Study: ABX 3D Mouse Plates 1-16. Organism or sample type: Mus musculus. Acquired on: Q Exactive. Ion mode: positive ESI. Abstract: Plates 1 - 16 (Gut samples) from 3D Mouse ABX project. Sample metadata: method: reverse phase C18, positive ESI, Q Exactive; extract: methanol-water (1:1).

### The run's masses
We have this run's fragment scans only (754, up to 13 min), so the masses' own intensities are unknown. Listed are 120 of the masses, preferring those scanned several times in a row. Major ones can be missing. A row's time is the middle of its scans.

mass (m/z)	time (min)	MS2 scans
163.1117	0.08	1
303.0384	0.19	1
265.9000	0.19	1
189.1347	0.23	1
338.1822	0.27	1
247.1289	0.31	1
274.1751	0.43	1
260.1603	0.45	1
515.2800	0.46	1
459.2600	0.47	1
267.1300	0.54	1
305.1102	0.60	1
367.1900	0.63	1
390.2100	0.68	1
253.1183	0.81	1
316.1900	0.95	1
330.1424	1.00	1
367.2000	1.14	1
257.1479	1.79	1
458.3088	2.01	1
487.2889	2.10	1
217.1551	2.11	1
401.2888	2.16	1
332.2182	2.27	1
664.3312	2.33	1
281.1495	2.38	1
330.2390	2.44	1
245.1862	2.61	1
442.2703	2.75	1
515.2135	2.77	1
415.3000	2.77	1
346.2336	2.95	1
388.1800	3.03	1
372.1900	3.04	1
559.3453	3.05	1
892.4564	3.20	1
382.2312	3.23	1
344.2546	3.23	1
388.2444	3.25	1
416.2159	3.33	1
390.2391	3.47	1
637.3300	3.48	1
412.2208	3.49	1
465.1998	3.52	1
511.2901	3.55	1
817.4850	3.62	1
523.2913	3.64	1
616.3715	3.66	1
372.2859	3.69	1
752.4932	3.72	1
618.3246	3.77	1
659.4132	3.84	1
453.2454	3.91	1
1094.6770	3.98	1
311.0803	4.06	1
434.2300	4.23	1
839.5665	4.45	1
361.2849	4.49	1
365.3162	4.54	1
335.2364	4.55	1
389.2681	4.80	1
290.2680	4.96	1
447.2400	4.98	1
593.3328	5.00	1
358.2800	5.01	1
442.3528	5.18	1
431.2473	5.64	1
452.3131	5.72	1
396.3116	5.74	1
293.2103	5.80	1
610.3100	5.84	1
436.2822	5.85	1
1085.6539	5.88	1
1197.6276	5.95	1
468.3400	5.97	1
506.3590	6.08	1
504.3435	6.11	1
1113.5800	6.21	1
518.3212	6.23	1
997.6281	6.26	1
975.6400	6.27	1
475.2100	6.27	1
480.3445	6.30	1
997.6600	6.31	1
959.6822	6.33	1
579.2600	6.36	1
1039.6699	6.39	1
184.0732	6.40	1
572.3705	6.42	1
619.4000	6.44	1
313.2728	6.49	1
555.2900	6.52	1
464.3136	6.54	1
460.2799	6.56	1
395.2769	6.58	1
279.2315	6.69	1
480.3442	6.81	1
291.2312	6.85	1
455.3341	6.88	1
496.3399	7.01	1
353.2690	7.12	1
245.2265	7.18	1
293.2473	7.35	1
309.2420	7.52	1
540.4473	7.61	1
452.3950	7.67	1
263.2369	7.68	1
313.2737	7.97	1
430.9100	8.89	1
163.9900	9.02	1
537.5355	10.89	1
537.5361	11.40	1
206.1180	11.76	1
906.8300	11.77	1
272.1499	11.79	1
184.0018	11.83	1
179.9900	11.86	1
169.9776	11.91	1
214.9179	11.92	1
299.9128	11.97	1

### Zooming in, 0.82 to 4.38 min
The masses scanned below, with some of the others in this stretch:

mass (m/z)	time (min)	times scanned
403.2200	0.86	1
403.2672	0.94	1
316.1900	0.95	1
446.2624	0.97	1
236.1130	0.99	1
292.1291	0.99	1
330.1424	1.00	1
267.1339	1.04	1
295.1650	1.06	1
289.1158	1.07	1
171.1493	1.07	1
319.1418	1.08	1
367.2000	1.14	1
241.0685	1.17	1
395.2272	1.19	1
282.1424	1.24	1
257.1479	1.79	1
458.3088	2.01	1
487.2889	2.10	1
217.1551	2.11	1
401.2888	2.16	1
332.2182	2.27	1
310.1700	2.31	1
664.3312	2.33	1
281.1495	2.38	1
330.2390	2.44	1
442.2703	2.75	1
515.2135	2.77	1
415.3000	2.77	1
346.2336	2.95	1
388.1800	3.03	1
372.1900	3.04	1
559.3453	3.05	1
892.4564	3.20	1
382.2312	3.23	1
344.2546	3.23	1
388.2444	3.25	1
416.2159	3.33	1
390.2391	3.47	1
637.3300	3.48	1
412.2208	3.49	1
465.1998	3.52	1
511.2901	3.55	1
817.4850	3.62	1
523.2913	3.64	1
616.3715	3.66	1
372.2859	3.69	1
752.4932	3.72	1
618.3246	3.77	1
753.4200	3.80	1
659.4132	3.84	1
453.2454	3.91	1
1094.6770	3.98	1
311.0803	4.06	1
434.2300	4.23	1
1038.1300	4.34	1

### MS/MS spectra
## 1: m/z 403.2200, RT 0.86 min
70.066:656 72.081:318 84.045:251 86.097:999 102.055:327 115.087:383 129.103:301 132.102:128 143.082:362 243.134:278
[M+H]+ of C17H30N4O7; a weak lead is CC(C)CC(NC(=O)C(C)N)C(=O)NC(C)C(=O)NC(CCC(=O)O)C(=O)O or something close to it. Confidence 0.50. Class: Polypeptides.
Annotated peaks: 243.134 C11H19N2O4+ (C6H12N2O3 lost); 143.082 C6H11N2O2+; 132.102 C6H14NO2+; 129.103 C6H13N2O+; 115.087 C5H11N2O+; 102.055 C4H8NO2+; 86.097 C5H12N+; 84.045 C4H6NO+; 72.081 C4H10N+; 70.066 C4H8N+

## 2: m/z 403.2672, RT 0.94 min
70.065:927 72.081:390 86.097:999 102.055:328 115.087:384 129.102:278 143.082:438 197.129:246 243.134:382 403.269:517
Tentative composition C17H35N6O5+. This ion alone may not settle the call. Confidence 0.65.
Annotated peaks: 403.269 C17H35N6O5+ (precursor); 243.134 C11H19N2O4+ (C6H16N4O lost); 197.129 C10H17N2O2+; 143.082 C6H11N2O2+; 129.102 C6H13N2O+; 115.087 C5H11N2O+; 102.055 C4H8NO2+; 86.097 C5H12N+; 72.081 C4H10N+; 70.065 C4H8N+

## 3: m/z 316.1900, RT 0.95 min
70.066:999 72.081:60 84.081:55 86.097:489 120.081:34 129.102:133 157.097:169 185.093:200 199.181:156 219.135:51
Tentative composition C19H26NO3+. This spectrum alone may not be enough to confirm it. Confidence 0.58.
Annotated peaks: 86.097 C5H12N+; 84.081 C5H10N+; 72.081 C4H10N+; 70.066 C4H8N+
Chance of each structure for C19H25NO3 [M+H]+: O=C(C=CC=CCCCCc1ccc(O)c(O)c1)N1CCCC1 (in silico) 0.10; something else 0.90

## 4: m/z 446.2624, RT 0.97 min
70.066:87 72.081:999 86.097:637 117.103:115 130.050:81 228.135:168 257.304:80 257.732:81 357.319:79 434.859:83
Likely formula C19H35N5O7 ([M+H]+, ion C19H36N5O7+). Confidence 0.76.
Annotated peaks: 228.135 C10H18N3O3+; 130.050 C5H8NO3+; 117.103 C5H13N2O+; 86.097 C5H12N+; 72.081 C4H10N+; 70.066 C4H8N+

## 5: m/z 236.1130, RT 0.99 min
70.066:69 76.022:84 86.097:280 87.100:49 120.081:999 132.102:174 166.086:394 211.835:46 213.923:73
Composition C9H18NO6+; not identified further. This scan alone may not settle the call. Confidence 0.96.

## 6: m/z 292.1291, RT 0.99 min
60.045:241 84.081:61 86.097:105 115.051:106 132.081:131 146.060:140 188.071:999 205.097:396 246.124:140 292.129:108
[M+H]+ of C14H17N3O4; probably NC(CO)C(=O)NC(Cc1c[nH]c2ccccc12)C(=O)O or a near isomer. Confidence 0.73. Class: Carboxylic acids and derivatives.
Annotated peaks: 292.129 C14H18N3O4+ (precursor); 246.124 C13H16N3O2+ (CH2O2 lost); 205.097 C11H13N2O2+ (C3H5NO2 lost); 188.071 C11H10NO2+ (C3H8N2O2 lost); 146.060 C9H8NO+ (C5H10N2O3 lost); 132.081 C9H10N+ (C5H8N2O4 lost); 115.051 C4H7N2O2+ (C10H11NO2 lost); 86.097 C5H12N+; 84.081 C5H10N+; 60.045 C2H6NO+

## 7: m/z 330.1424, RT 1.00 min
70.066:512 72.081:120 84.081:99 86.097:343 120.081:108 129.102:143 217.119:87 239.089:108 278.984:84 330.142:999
Low-mass fragments fit 129.102 C6H13N2O+, 120.081 C8H10N+, 86.097 C5H12N+, 84.081 C5H10N+, 72.081 C4H10N+, 70.066 C4H8N+. Formula candidates: C10H25N3O7P+ 0.08.

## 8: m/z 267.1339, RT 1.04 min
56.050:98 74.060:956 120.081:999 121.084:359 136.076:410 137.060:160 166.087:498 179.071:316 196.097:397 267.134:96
Level 3: C13H18N2O4 | [M+H]+ | H-Thr-Phe-OH or isomer | C(=O)(O)C(Cc1ccccc1)NC(=O)C(N)C(C)O.
Annotated peaks: 267.134 C13H19N2O4+ (precursor); 179.071 C10H11O3+ (C3H8N2O lost); 166.087 C9H12NO2+ (C4H7NO2 lost); 137.060 C8H9O2+ (C5H10N2O2 lost); 136.076 C8H10NO+ (C5H9NO3 lost); 120.081 C8H10N+ (C5H9NO4 lost); 74.060 C3H8NO+ (C10H11NO3 lost); 56.050 C3H6N+

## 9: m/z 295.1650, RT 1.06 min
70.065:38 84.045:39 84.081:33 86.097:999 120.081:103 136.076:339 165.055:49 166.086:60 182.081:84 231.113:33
[M+H]+ of C15H22N2O4; a weak lead is H-Leu-Tyr-OH, CC(C)CC(N)C(=O)NC(Cc1ccc(O)cc1)C(=O)O or something close to it. Confidence 0.63.
Annotated peaks: 182.081 C9H12NO3+ (C6H11NO lost); 166.086 C9H12NO2+ (C6H11NO2 lost); 165.055 C9H9O3+ (C6H14N2O lost); 136.076 C8H10NO+ (C7H13NO3 lost); 120.081 C8H10N+ (C7H13NO4 lost); 86.097 C5H12N+

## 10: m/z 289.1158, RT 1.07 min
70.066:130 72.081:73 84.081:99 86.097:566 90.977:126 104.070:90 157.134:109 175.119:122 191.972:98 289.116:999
Appears at about the same time as scan 8, and together they fit one molecule, C13H18N2O4, as [M+H]+ there and [M+Na]+ here. So this ion is probably C13H18N2NaO4+.
Annotated peaks: 289.116 C13H18N2NaO4+ (precursor); 104.070 C4H10NO2+ (C9H8NNaO2 lost); 86.097 C5H12N+; 84.081 C5H10N+; 72.081 C4H10N+; 70.066 C4H8N+
Chance of each structure for C13H18N2O4 [M+Na]+: COC(=O)C(Cc1ccccc1)NC(=O)C(N)CO (in silico) 0.12; something else 0.88

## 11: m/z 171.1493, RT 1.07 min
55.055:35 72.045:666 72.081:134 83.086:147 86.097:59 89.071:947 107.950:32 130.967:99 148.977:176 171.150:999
Likely formula C9H18N2O ([M+H]+, ion C9H19N2O+). Confidence 0.88.
Annotated peaks: 171.150 C9H19N2O+ (precursor); 89.071 C3H9N2O+ (C6H10 lost); 86.097 C5H12N+ (C4H7NO lost); 83.086 C6H11+ (C3H8N2O lost); 72.081 C4H10N+ (C5H9NO lost); 72.045 C3H6NO+ (C6H13N lost)
Chance of each structure for C9H18N2O [M+H]+: 3-Cyclohexyl-1,1-dimethylurea, CN(C)C(=O)NC1CCCCC1 0.27; something else 0.73

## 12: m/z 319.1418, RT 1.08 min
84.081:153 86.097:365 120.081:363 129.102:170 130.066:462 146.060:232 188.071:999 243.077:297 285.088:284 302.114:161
[M+H]+ of C15H18N4O4; probably Asn-Trp, NC(=O)CC(N)C(=O)NC(Cc1c[nH]c2ccccc12)C(=O)O or a near isomer. Confidence 0.73. Class: Carboxylic acids and derivatives.
Annotated peaks: 302.114 C15H16N3O4+ (NH3 lost); 243.077 C13H11N2O3+ (C2H8N2O lost); 188.071 C11H10NO2+ (C4H9N3O2 lost); 146.060 C9H8NO+ (C6H11N3O3 lost); 130.066 C9H8N+ (C6H11N3O4 lost); 129.102 C6H13N2O+ (C9H6N2O3 lost); 120.081 C8H10N+ (C7H9N3O4 lost); 86.097 C5H12N+; 84.081 C5H10N+

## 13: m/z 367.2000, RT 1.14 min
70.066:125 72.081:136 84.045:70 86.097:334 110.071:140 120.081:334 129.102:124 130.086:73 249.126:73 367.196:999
Low-mass fragments fit 130.086 C6H12NO2+, 129.102 C6H13N2O+, 120.081 C8H10N+, 110.071 C5H8N3+, 86.097 C5H12N+, 84.045 C4H6NO+, 72.081 C4H10N+, 70.066 C4H8N+.

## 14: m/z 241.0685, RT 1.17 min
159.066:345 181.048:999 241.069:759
[M+Na]+ of C9H14O6; probably triacetin, CC(=O)OCC(COC(C)=O)OC(C)=O or a near isomer. Confidence 0.81.
Annotated peaks: 241.069 C9H14NaO6+ (precursor); 181.048 C7H10NaO4+ (C2H4O2 lost); 159.066 C7H11O4+ (C2H3NaO2 lost)
Chance of each structure for C9H14O6 [M+Na]+: triacetin, CC(=O)OCC(COC(C)=O)OC(C)=O 0.44; dimethyl 3-acetyloxypentanedioate, COC(=O)CC(CC(=O)OC)OC(C)=O 0.05; something else 0.51

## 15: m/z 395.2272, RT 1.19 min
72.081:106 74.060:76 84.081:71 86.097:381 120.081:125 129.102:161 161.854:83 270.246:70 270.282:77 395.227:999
Likely formula C17H32N4O5 ([M+Na]+, ion C17H32N4NaO5+). This ion alone may not settle the call. Confidence 0.73.
Annotated peaks: 395.227 C17H32N4NaO5+ (precursor); 129.102 C6H13N2O+; 120.081 C8H10N+; 86.097 C5H12N+; 84.081 C5H10N+; 74.060 C3H8NO+; 72.081 C4H10N+

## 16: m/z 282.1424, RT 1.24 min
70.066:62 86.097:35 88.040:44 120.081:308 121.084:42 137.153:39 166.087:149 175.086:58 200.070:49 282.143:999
Low-mass fragments fit 88.040 C3H6NO2+, 86.097 C5H12N+, 70.066 C4H8N+.

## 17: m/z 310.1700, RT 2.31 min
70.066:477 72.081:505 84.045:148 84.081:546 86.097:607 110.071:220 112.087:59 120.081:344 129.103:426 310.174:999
Low-mass fragments fit 129.103 C6H13N2O+, 112.087 C5H10N3+, 110.071 C5H8N3+, 86.097 C5H12N+, 84.081 C5H10N+, 84.045 C4H6NO+, 72.081 C4H10N+, 70.066 C4H8N+.

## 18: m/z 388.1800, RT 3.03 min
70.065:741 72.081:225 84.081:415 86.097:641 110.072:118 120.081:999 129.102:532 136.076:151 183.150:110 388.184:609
Low-mass fragments fit 136.076 C8H10NO+, 129.102 C6H13N2O+, 120.081 C8H10N+, 110.072 C5H8N3+, 86.097 C5H12N+, 84.081 C5H10N+, 72.081 C4H10N+, 70.065 C4H8N+. Formula candidates: C19H26N5O2S+ 0.19.

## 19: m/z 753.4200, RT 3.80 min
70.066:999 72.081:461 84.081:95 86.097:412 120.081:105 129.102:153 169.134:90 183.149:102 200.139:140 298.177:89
Low-mass fragments fit 169.134 C9H17N2O+, 129.102 C6H13N2O+, 120.081 C8H10N+, 86.097 C5H12N+, 84.081 C5H10N+, 72.081 C4H10N+, 70.066 C4H8N+.

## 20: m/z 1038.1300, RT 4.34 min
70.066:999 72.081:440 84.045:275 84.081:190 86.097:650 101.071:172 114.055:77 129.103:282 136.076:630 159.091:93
Low-mass fragments fit 159.091 C10H11N2+, 136.076 C8H10NO+, 129.103 C6H13N2O+, 114.055 C5H8NO2+, 101.071 C4H9N2O+, 86.097 C5H12N+, 84.081 C5H10N+, 84.045 C4H6NO+, 72.081 C4H10N+, 70.066 C4H8N+.

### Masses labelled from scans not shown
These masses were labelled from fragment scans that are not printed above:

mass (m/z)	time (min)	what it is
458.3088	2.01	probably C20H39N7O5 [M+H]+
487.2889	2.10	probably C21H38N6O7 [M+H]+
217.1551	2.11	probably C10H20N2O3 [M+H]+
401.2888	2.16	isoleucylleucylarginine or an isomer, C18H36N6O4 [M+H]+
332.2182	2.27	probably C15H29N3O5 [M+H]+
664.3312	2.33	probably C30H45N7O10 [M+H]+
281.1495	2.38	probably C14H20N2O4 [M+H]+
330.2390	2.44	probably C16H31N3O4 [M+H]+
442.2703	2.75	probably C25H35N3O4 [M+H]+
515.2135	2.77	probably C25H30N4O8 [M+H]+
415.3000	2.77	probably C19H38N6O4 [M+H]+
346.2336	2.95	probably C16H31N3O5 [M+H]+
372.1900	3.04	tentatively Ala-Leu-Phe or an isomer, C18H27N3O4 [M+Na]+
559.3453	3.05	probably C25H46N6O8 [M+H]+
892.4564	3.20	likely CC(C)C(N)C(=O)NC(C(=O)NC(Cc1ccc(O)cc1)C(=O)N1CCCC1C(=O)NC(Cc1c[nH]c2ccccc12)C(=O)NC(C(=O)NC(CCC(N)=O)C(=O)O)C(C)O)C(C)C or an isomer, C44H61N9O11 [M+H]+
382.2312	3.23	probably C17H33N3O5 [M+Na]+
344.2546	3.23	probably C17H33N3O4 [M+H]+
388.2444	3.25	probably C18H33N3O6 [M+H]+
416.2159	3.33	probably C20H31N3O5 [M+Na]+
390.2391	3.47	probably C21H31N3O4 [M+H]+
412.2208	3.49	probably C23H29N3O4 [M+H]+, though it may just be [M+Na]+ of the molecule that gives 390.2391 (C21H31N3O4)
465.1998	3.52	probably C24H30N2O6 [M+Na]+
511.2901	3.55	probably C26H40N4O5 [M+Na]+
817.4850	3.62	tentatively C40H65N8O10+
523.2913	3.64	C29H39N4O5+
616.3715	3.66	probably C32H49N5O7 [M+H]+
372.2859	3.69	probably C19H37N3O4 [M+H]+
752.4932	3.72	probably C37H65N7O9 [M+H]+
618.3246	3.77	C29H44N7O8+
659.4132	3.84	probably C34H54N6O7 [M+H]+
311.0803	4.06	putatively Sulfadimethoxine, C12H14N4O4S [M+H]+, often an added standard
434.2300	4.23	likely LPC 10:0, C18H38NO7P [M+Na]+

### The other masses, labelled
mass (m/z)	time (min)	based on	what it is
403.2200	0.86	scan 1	tentatively CC(C)CC(NC(=O)C(C)N)C(=O)NC(C)C(=O)NC(CCC(=O)O)C(=O)O or an isomer, C17H30N4O7 [M+H]+
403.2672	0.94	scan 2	tentatively C17H35N6O5+
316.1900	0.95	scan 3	tentatively C19H26NO3+
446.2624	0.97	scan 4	probably C19H35N5O7 [M+H]+
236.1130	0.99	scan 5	probably C9H18NO6+
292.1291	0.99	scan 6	likely NC(CO)C(=O)NC(Cc1c[nH]c2ccccc12)C(=O)O or an isomer, C14H17N3O4 [M+H]+
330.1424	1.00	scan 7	unassigned
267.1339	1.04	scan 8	tentatively H-Thr-Phe-OH or an isomer, C13H18N2O4 [M+H]+
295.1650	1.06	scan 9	tentatively H-Leu-Tyr-OH or an isomer, C15H22N2O4 [M+H]+
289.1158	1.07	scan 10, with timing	probably [M+Na]+ of the molecule that gives 267.1339 (tentatively H-Thr-Phe-OH or an isomer)
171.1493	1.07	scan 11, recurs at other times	probably C9H18N2O [M+H]+ (perhaps background, or a peak's tail)
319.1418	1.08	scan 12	likely Asn-Trp or an isomer, C15H18N4O4 [M+H]+
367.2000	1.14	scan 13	unassigned
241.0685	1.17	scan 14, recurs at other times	likely triacetin or an isomer, C9H14O6 [M+Na]+ (perhaps background, or a peak's tail)
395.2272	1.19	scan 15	probably C17H32N4O5 [M+Na]+
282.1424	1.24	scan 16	unassigned
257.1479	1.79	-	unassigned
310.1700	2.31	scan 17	unassigned
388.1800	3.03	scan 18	unassigned
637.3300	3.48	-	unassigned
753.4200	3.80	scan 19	unassigned
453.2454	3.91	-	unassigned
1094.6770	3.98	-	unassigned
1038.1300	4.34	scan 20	unassigned

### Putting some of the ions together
- At 1.04 min, 2 masses probably come from one molecule, tentatively H-Thr-Phe-OH or an isomer (C13H18N2O4): 267.1339 [M+H]+ and 289.1158 [M+Na]+.